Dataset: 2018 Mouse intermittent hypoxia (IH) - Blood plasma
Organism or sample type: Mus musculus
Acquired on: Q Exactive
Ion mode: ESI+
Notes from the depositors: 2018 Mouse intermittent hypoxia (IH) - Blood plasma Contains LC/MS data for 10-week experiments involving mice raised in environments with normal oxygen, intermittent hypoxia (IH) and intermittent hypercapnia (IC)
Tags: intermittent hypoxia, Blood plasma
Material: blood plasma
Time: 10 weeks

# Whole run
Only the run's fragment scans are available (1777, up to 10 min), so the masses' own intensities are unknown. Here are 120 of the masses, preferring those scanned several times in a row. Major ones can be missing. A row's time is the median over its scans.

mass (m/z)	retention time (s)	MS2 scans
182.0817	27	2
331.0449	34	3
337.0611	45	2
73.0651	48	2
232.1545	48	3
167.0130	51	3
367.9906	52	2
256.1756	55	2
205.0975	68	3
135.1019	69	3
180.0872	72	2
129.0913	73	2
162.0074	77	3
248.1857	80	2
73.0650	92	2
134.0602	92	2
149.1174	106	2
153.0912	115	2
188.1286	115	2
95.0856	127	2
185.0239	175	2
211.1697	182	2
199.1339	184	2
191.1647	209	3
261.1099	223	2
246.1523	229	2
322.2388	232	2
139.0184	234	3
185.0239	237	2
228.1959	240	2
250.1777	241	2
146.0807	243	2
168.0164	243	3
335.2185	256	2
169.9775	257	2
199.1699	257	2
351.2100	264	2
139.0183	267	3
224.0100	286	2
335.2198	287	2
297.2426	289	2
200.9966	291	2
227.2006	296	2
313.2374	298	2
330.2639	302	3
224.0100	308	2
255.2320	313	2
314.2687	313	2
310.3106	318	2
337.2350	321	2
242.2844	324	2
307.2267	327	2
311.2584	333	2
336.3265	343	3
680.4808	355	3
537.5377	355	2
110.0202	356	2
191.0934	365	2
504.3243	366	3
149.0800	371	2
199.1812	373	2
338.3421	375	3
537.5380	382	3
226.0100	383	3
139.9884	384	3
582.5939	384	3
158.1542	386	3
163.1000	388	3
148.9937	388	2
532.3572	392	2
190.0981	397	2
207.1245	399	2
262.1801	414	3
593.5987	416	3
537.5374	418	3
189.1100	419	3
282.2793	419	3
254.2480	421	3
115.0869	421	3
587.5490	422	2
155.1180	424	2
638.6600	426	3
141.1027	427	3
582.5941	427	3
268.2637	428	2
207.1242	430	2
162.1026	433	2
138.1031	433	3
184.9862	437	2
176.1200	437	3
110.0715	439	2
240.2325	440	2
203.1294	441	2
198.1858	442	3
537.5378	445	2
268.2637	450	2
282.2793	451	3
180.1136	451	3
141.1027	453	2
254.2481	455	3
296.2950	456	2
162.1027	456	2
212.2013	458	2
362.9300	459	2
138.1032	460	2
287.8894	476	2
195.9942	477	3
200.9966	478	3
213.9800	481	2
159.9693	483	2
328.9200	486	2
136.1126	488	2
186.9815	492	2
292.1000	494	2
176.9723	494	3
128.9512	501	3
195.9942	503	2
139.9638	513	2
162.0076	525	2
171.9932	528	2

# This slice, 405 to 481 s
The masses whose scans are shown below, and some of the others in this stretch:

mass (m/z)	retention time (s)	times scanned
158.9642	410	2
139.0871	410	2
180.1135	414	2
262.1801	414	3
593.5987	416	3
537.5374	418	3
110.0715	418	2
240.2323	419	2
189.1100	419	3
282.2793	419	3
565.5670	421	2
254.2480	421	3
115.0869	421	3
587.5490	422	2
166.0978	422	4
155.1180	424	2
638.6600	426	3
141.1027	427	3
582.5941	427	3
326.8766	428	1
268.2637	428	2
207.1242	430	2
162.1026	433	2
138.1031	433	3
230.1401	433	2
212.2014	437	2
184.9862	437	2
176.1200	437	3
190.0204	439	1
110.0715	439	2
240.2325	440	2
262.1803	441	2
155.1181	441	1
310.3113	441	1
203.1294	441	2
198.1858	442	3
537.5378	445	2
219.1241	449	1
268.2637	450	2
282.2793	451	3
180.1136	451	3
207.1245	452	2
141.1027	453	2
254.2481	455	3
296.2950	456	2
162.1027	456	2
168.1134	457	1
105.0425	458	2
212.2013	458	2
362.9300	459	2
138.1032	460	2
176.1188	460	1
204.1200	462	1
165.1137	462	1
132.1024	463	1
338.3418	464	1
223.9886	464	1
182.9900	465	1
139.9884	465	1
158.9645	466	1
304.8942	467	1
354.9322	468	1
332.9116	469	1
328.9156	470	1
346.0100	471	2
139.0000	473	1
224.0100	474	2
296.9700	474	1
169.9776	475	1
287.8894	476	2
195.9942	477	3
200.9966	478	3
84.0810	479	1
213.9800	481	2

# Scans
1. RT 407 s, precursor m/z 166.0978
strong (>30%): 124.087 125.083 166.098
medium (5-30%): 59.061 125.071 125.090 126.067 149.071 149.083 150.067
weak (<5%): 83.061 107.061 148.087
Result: Ion C8H12N3O+, likely [M+H]+ of C8H11N3O; structure open.
Possible structures for C8H11N3O [M+H]+ (probability):
N-(2,5-dimethylpyrimidin-4-yl)acetamide, CC(=O)Nc1nc(C)ncc1C (in silico) 9%
CC(=O)Nc1cnc(C)nc1C (in silico) 4%
CC(=O)Nc1nc(C)cnc1C (in silico) 4%
other 83%
Peak formulas, by exact mass:
166.098: C8H12N3O+ precursor
150.067: C7H8N3O+ (loss of CH4)
149.071: C8H9N2O+ (loss of NH3)
148.087: C8H10N3+ (loss of H2O)
126.067: C5H8N3O+ (loss of C3H4)
125.071: C6H9N2O+ (loss of C2H3N)
124.087: C6H10N3+ (loss of C2H2O)
83.061: C4H7N2+ (loss of C4H5NO)
59.061: C2H7N2+ (loss of C6H5NO)

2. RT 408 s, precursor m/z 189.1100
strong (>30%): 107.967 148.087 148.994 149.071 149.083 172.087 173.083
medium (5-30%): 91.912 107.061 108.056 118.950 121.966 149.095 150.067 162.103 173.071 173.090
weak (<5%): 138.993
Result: Low-mass fragments fit 108.056 C5H6N3+, 107.061 C6H7N2+.

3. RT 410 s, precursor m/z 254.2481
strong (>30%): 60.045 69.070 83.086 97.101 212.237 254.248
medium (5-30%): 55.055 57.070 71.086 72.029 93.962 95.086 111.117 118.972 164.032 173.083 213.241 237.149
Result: Ion C16H32NO+, likely [M+H]+ of C16H31NO; structure open.
Peak formulas, by exact mass:
254.248: C16H32NO+ precursor
212.237: C14H30N+ (loss of C2H2O)
111.117: C8H15+ (loss of C8H17NO)
97.101: C7H13+ (loss of C9H19NO)
95.086: C7H11+ (loss of C9H21NO)
83.086: C6H11+ (loss of C10H21NO)
71.086: C5H11+ (loss of C11H21NO)
69.070: C5H9+ (loss of C11H23NO)
60.045: C2H6NO+ (loss of C14H26)
57.070: C4H9+ (loss of C12H23NO)
55.055: C4H7+ (loss of C12H25NO)

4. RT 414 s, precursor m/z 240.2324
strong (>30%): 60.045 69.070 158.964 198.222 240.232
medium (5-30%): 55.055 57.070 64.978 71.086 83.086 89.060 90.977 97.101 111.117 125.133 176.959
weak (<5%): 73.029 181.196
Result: Ion formula C15H30NO+; adduct and structure open.
Peak formulas, by exact mass:
240.232: C15H30NO+ precursor
198.222: C13H28N+ (loss of C2H2O)
181.196: C13H25+ (loss of C2H5NO)
125.133: C9H17+ (loss of C6H13NO)
111.117: C8H15+ (loss of C7H15NO)
97.101: C7H13+ (loss of C8H17NO)
83.086: C6H11+ (loss of C9H19NO)
71.086: C5H11+ (loss of C10H19NO)
69.070: C5H9+ (loss of C10H21NO)
60.045: C2H6NO+ (loss of C13H24)
57.070: C4H9+ (loss of C11H21NO)
55.055: C4H7+ (loss of C11H23NO)

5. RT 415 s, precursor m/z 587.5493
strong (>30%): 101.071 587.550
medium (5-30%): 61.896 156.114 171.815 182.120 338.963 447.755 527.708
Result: [M+Na]+ of C36H72N2O2; a weak lead is N-[2-(hexadecanoylamino)ethyl]octadecanamide, CCCCCCCCCCCCCCCCCC(=O)NCCNC(=O)CCCCCCCCCCCCCCC or something close to it. Another ion of the same compound would help confirm this.
Peak formulas, by exact mass:
587.550: C36H72N2NaO2+ precursor
101.071: C4H9N2O+

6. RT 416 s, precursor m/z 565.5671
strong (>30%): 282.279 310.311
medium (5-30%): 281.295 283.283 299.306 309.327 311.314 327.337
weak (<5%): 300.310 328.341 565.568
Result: Likely N-[2-(hexadecanoylamino)ethyl]octadecanamide, CCCCCCCCCCCCCCCCCC(=O)NCCNC(=O)CCCCCCCCCCCCCCC or a close isomer (C36H72N2O2, [M+H]+).
Peak formulas, by exact mass:
565.568: C36H73N2O2+ precursor
327.337: C20H43N2O+
310.311: C20H40NO+
309.327: C20H41N2+
299.306: C18H39N2O+
282.279: C18H36NO+
281.295: C18H37N2+

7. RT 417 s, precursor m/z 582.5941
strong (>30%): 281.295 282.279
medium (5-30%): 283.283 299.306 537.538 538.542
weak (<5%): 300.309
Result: Elutes with scan 5, and together they fit one molecule, C36H72N2O2, as [M+Na]+ there and [M+NH4]+ here. Likely N-[2-(hexadecanoylamino)ethyl]octadecanamide, CCCCCCCCCCCCCCCCCC(=O)NCCNC(=O)CCCCCCCCCCCCCCC or a close isomer (C36H72N2O2, [M+NH4]+).
Peak formulas, by exact mass:
537.538: C34H69N2O2+ (loss of C2H7N)
299.306: C18H39N2O+
282.279: C18H36NO+
281.295: C18H37N2+

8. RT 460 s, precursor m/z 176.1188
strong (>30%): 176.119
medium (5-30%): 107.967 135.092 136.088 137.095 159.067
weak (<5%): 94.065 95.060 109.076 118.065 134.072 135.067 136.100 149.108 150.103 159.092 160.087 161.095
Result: Ion formula C10H14N3+; adduct and structure open.
Peak formulas, by exact mass:
176.119: C10H14N3+ precursor
161.095: C9H11N3+•
160.087: C9H10N3+ (loss of CH4)
159.092: C10H11N2+ (loss of NH3)
150.103: C8H12N3+ (loss of C2H2)
149.108: C9H13N2+ (loss of HCN)
137.095: C7H11N3+•
136.100: C8H12N2+•
136.088: C7H10N3+ (loss of C3H4)
135.092: C8H11N2+ (loss of C2H3N)
134.072: C7H8N3+ (loss of C3H6)
118.065: C8H8N+ (loss of C2H6N2)
109.076: C6H9N2+ (loss of C4H5N)
95.060: C5H7N2+ (loss of C5H7N)
94.065: C6H8N+ (loss of C4H6N2)

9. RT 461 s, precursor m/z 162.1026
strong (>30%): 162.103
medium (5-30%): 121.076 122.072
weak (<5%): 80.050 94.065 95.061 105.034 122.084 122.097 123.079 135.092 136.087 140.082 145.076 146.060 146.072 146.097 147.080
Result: Ion formula C9H12N3+; adduct and structure open.
Peak formulas, by exact mass:
162.103: C9H12N3+ precursor
147.080: C8H9N3+•
146.072: C8H8N3+ (loss of CH4)
145.076: C9H9N2+ (loss of NH3)
136.087: C7H10N3+ (loss of C2H2)
135.092: C8H11N2+ (loss of HCN)
123.079: C6H9N3+•
122.097: C8H12N+ (loss of CN2)
122.084: C7H10N2+•
122.072: C6H8N3+ (loss of C3H4)
121.076: C7H9N2+ (loss of C2H3N)
95.061: C5H7N2+ (loss of C4H5N)
94.065: C6H8N+ (loss of C3H4N2)
80.050: C5H6N+ (loss of C4H6N2)

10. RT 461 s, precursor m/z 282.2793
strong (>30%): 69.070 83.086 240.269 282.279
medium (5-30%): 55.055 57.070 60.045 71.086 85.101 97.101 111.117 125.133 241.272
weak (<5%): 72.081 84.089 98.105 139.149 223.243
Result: Ion formula C18H36NO+; adduct and structure open. May be an in-source fragment.
Peak formulas, by exact mass:
282.279: C18H36NO+ precursor
240.269: C16H34N+ (loss of C2H2O)
223.243: C16H31+ (loss of C2H5NO)
139.149: C10H19+ (loss of C8H17NO)
125.133: C9H17+ (loss of C9H19NO)
111.117: C8H15+ (loss of C10H21NO)
97.101: C7H13+ (loss of C11H23NO)
85.101: C6H13+ (loss of C12H23NO)
83.086: C6H11+ (loss of C12H25NO)
72.081: C4H10N+
71.086: C5H11+
69.070: C5H9+
60.045: C2H6NO+
57.070: C4H9+
55.055: C4H7+

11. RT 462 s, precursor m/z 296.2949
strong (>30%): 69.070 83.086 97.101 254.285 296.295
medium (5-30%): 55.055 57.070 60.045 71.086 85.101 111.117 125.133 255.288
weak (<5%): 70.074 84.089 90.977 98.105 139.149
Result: Ion formula C19H38NO+; adduct and structure open.
Peak formulas, by exact mass:
296.295: C19H38NO+ precursor
254.285: C17H36N+ (loss of C2H2O)
139.149: C10H19+ (loss of C9H19NO)
125.133: C9H17+ (loss of C10H21NO)
111.117: C8H15+ (loss of C11H23NO)
97.101: C7H13+ (loss of C12H25NO)
85.101: C6H13+
83.086: C6H11+
71.086: C5H11+
69.070: C5H9+
60.045: C2H6NO+
57.070: C4H9+
55.055: C4H7+

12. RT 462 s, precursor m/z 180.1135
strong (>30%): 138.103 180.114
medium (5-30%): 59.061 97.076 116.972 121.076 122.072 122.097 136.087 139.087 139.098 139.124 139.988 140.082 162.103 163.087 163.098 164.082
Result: Ion formula C9H14N3O+; adduct and structure open.
Peak formulas, by exact mass:
180.114: C9H14N3O+ precursor
164.082: C8H10N3O+ (loss of CH4)
163.087: C9H11N2O+ (loss of NH3)
162.103: C9H12N3+ (loss of H2O)
140.082: C6H10N3O+ (loss of C3H4)
139.087: C7H11N2O+ (loss of C2H3N)
138.103: C7H12N3+ (loss of C2H2O)
136.087: C7H10N3+ (loss of C2H4O)
122.097: C8H12N+ (loss of CH2N2O)
122.072: C6H8N3+ (loss of C3H6O)
121.076: C7H9N2+ (loss of C2H5NO)
97.076: C5H9N2+ (loss of C4H5NO)
59.061: C2H7N2+ (loss of C7H7NO)

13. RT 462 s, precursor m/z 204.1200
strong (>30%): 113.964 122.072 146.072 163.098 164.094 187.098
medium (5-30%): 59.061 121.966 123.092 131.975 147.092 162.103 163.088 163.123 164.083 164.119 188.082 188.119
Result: No confident match or formula.

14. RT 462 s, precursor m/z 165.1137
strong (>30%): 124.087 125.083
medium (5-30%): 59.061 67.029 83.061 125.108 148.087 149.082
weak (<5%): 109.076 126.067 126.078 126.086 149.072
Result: Ion formula C8H13N4+; adduct and structure open.
Peak formulas, by exact mass:
149.082: C7H9N4+ (loss of CH4)
148.087: C8H10N3+ (loss of NH3)
125.108: C7H13N2+ (loss of CN2)
125.083: C5H9N4+ (loss of C3H4)
124.087: C6H10N3+ (loss of C2H3N)
83.061: C4H7N2+ (loss of C4H6N2)
67.029: C3H3N2+ (loss of C5H10N2)
59.061: C2H7N2+ (loss of C6H6N2)

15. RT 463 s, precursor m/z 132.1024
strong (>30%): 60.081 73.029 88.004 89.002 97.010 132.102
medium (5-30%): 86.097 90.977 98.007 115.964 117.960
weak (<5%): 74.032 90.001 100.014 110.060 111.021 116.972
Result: Tentatively 2-formyloxyethyl(trimethyl)azanium, C[N+](C)(C)CCOC=O (C6H14NO2, [M]+).

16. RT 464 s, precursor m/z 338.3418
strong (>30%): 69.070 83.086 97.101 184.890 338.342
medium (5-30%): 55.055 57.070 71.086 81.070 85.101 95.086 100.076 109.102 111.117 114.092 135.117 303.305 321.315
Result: Ion formula C22H44NO+; adduct and structure open.
Peak formulas, by exact mass:
338.342: C22H44NO+ precursor
321.315: C22H41O+ (loss of NH3)
303.305: C22H39+ (loss of H2O + NH3)
135.117: C10H15+
114.092: C6H12NO+
111.117: C8H15+
109.102: C8H13+
100.076: C5H10NO+
97.101: C7H13+
95.086: C7H11+
85.101: C6H13+
83.086: C6H11+
81.070: C6H9+
71.086: C5H11+
69.070: C5H9+
57.070: C4H9+
55.055: C4H7+

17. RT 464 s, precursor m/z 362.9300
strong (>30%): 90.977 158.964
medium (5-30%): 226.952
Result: Reads as salt cluster ion.

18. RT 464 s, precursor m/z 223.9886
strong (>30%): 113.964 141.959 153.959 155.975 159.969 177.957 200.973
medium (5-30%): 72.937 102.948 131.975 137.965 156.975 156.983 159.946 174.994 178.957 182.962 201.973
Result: Reads as inorganic or metal-containing ion.

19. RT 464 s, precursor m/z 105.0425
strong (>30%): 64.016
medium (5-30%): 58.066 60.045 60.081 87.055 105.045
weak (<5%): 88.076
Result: Ion formula C4H6N2Na+; adduct and structure open. Another ion of the same compound would help confirm this.
Peak formulas, by exact mass:
64.016: C2H3NNa+ (loss of C2H3N)

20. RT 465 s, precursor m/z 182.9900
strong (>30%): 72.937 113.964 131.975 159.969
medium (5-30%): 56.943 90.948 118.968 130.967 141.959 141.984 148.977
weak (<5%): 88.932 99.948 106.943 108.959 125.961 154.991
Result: Reads as inorganic or metal-containing ion.

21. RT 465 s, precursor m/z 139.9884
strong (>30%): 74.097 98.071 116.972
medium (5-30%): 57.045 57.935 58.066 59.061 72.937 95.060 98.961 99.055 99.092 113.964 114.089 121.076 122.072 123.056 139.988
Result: Reads as inorganic or metal-containing ion. This scan alone may not settle the call.

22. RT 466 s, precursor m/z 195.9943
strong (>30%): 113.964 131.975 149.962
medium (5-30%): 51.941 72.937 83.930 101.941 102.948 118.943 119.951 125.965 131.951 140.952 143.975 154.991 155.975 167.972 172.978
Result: Reads as inorganic or metal-containing ion.

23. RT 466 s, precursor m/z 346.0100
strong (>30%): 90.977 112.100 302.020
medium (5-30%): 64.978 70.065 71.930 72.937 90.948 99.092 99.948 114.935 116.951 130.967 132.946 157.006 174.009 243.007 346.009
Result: Reads as iron adduct ion (FeC10H14N2O8+). This scan alone may not settle the call.

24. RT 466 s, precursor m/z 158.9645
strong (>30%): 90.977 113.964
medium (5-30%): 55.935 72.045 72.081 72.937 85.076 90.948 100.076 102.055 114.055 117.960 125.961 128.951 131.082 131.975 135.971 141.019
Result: Reads as salt cluster ion.

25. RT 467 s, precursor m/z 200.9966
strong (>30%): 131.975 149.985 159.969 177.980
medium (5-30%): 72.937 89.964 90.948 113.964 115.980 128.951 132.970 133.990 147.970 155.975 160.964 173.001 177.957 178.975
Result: Reads as inorganic or metal-containing ion.

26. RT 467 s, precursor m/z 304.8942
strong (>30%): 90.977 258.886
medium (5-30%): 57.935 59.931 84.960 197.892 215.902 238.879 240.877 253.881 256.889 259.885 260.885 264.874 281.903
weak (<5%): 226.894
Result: Reads as inorganic or metal-containing ion.

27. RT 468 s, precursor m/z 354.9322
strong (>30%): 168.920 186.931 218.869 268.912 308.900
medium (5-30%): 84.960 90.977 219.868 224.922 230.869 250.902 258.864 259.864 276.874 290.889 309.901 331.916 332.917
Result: Reads as inorganic or metal-containing ion.

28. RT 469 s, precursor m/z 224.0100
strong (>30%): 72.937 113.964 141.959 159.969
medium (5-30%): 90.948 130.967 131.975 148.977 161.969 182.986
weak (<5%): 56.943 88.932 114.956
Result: Reads as inorganic or metal-containing ion.

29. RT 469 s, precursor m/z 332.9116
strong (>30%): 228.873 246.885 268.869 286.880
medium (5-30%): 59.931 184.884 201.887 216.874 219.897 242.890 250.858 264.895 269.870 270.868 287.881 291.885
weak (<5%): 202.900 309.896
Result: Reads as inorganic or metal-containing ion.

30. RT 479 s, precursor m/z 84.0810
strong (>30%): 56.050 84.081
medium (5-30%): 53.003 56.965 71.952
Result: Ion formula C5H10N+; adduct and structure open.
Peak formulas, by exact mass:
84.081: C5H10N+ precursor
56.050: C3H6N+ (loss of C2H4)

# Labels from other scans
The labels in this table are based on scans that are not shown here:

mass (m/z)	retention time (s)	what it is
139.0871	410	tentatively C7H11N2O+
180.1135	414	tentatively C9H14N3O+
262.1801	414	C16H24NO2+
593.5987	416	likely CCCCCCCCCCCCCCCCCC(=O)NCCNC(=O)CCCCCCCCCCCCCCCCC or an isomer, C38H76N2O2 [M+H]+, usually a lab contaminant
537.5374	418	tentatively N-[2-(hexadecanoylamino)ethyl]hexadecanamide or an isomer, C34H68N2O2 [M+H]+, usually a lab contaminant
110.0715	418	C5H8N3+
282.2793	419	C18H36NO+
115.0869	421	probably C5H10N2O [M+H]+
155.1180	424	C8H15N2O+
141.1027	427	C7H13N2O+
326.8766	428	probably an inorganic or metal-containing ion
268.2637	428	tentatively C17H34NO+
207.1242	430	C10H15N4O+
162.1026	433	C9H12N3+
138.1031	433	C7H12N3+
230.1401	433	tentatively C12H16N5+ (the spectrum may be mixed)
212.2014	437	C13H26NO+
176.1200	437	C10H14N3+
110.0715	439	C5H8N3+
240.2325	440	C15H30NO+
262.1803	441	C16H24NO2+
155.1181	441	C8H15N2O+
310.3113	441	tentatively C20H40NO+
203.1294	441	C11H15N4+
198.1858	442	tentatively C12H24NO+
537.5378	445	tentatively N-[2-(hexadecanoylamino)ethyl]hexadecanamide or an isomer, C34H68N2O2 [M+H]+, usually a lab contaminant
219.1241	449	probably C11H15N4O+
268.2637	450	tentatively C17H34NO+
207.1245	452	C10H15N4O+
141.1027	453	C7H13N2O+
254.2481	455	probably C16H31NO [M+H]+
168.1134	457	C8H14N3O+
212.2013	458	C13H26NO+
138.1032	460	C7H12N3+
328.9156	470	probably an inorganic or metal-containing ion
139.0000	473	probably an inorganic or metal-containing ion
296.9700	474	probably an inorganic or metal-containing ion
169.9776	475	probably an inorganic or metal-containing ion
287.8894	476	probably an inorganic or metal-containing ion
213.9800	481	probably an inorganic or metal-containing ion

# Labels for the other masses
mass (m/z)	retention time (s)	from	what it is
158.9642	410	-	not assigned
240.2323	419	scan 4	C15H30NO+
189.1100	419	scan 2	not assigned
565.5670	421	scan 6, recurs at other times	likely N-[2-(hexadecanoylamino)ethyl]octadecanamide or an isomer, C36H72N2O2 [M+H]+, usually a lab contaminant (perhaps background, or a peak's tail)
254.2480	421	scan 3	probably C16H31NO [M+H]+
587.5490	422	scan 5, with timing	probably [M+Na]+ of the molecule that gives 582.5941 (likely N-[2-(hexadecanoylamino)ethyl]octadecanamide or an isomer), usually a lab contaminant
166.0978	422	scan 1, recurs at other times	probably C8H11N3O [M+H]+ (perhaps background, or a peak's tail)
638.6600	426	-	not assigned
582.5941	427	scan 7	likely N-[2-(hexadecanoylamino)ethyl]octadecanamide or an isomer, C36H72N2O2 [M+NH4]+, usually a lab contaminant
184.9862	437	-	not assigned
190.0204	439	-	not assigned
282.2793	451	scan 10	C18H36NO+
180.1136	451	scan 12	C9H14N3O+
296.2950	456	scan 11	C19H38NO+
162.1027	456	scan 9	C9H12N3+
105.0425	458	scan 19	probably C4H6N2Na+
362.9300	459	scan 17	probably a salt cluster ion
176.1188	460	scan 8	C10H14N3+
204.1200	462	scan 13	not assigned
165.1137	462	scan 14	C8H13N4+
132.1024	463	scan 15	tentatively 2-formyloxyethyl(trimethyl)azanium, C6H14NO2 [M]+
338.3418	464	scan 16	C22H44NO+
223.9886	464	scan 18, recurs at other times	probably an inorganic or metal-containing ion (perhaps background, or a peak's tail)
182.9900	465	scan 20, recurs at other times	probably an inorganic or metal-containing ion (perhaps background, or a peak's tail)
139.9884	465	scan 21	probably an inorganic or metal-containing ion
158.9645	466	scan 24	probably a salt cluster ion
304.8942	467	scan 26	probably an inorganic or metal-containing ion
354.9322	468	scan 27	probably an inorganic or metal-containing ion
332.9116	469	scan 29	probably an inorganic or metal-containing ion
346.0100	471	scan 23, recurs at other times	probably an iron adduct ion (perhaps background, or a peak's tail)
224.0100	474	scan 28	probably an inorganic or metal-containing ion
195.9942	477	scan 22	probably an inorganic or metal-containing ion
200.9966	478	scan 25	probably an inorganic or metal-containing ion
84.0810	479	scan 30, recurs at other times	C5H10N+ (perhaps background, or a peak's tail)

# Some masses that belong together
- At 427 s, 2 masses probably come from one molecule, likely N-[2-(hexadecanoylamino)ethyl]octadecanamide or an isomer (C36H72N2O2), usually a lab contaminant: 582.5941 [M+NH4]+ and 587.5490 [M+Na]+.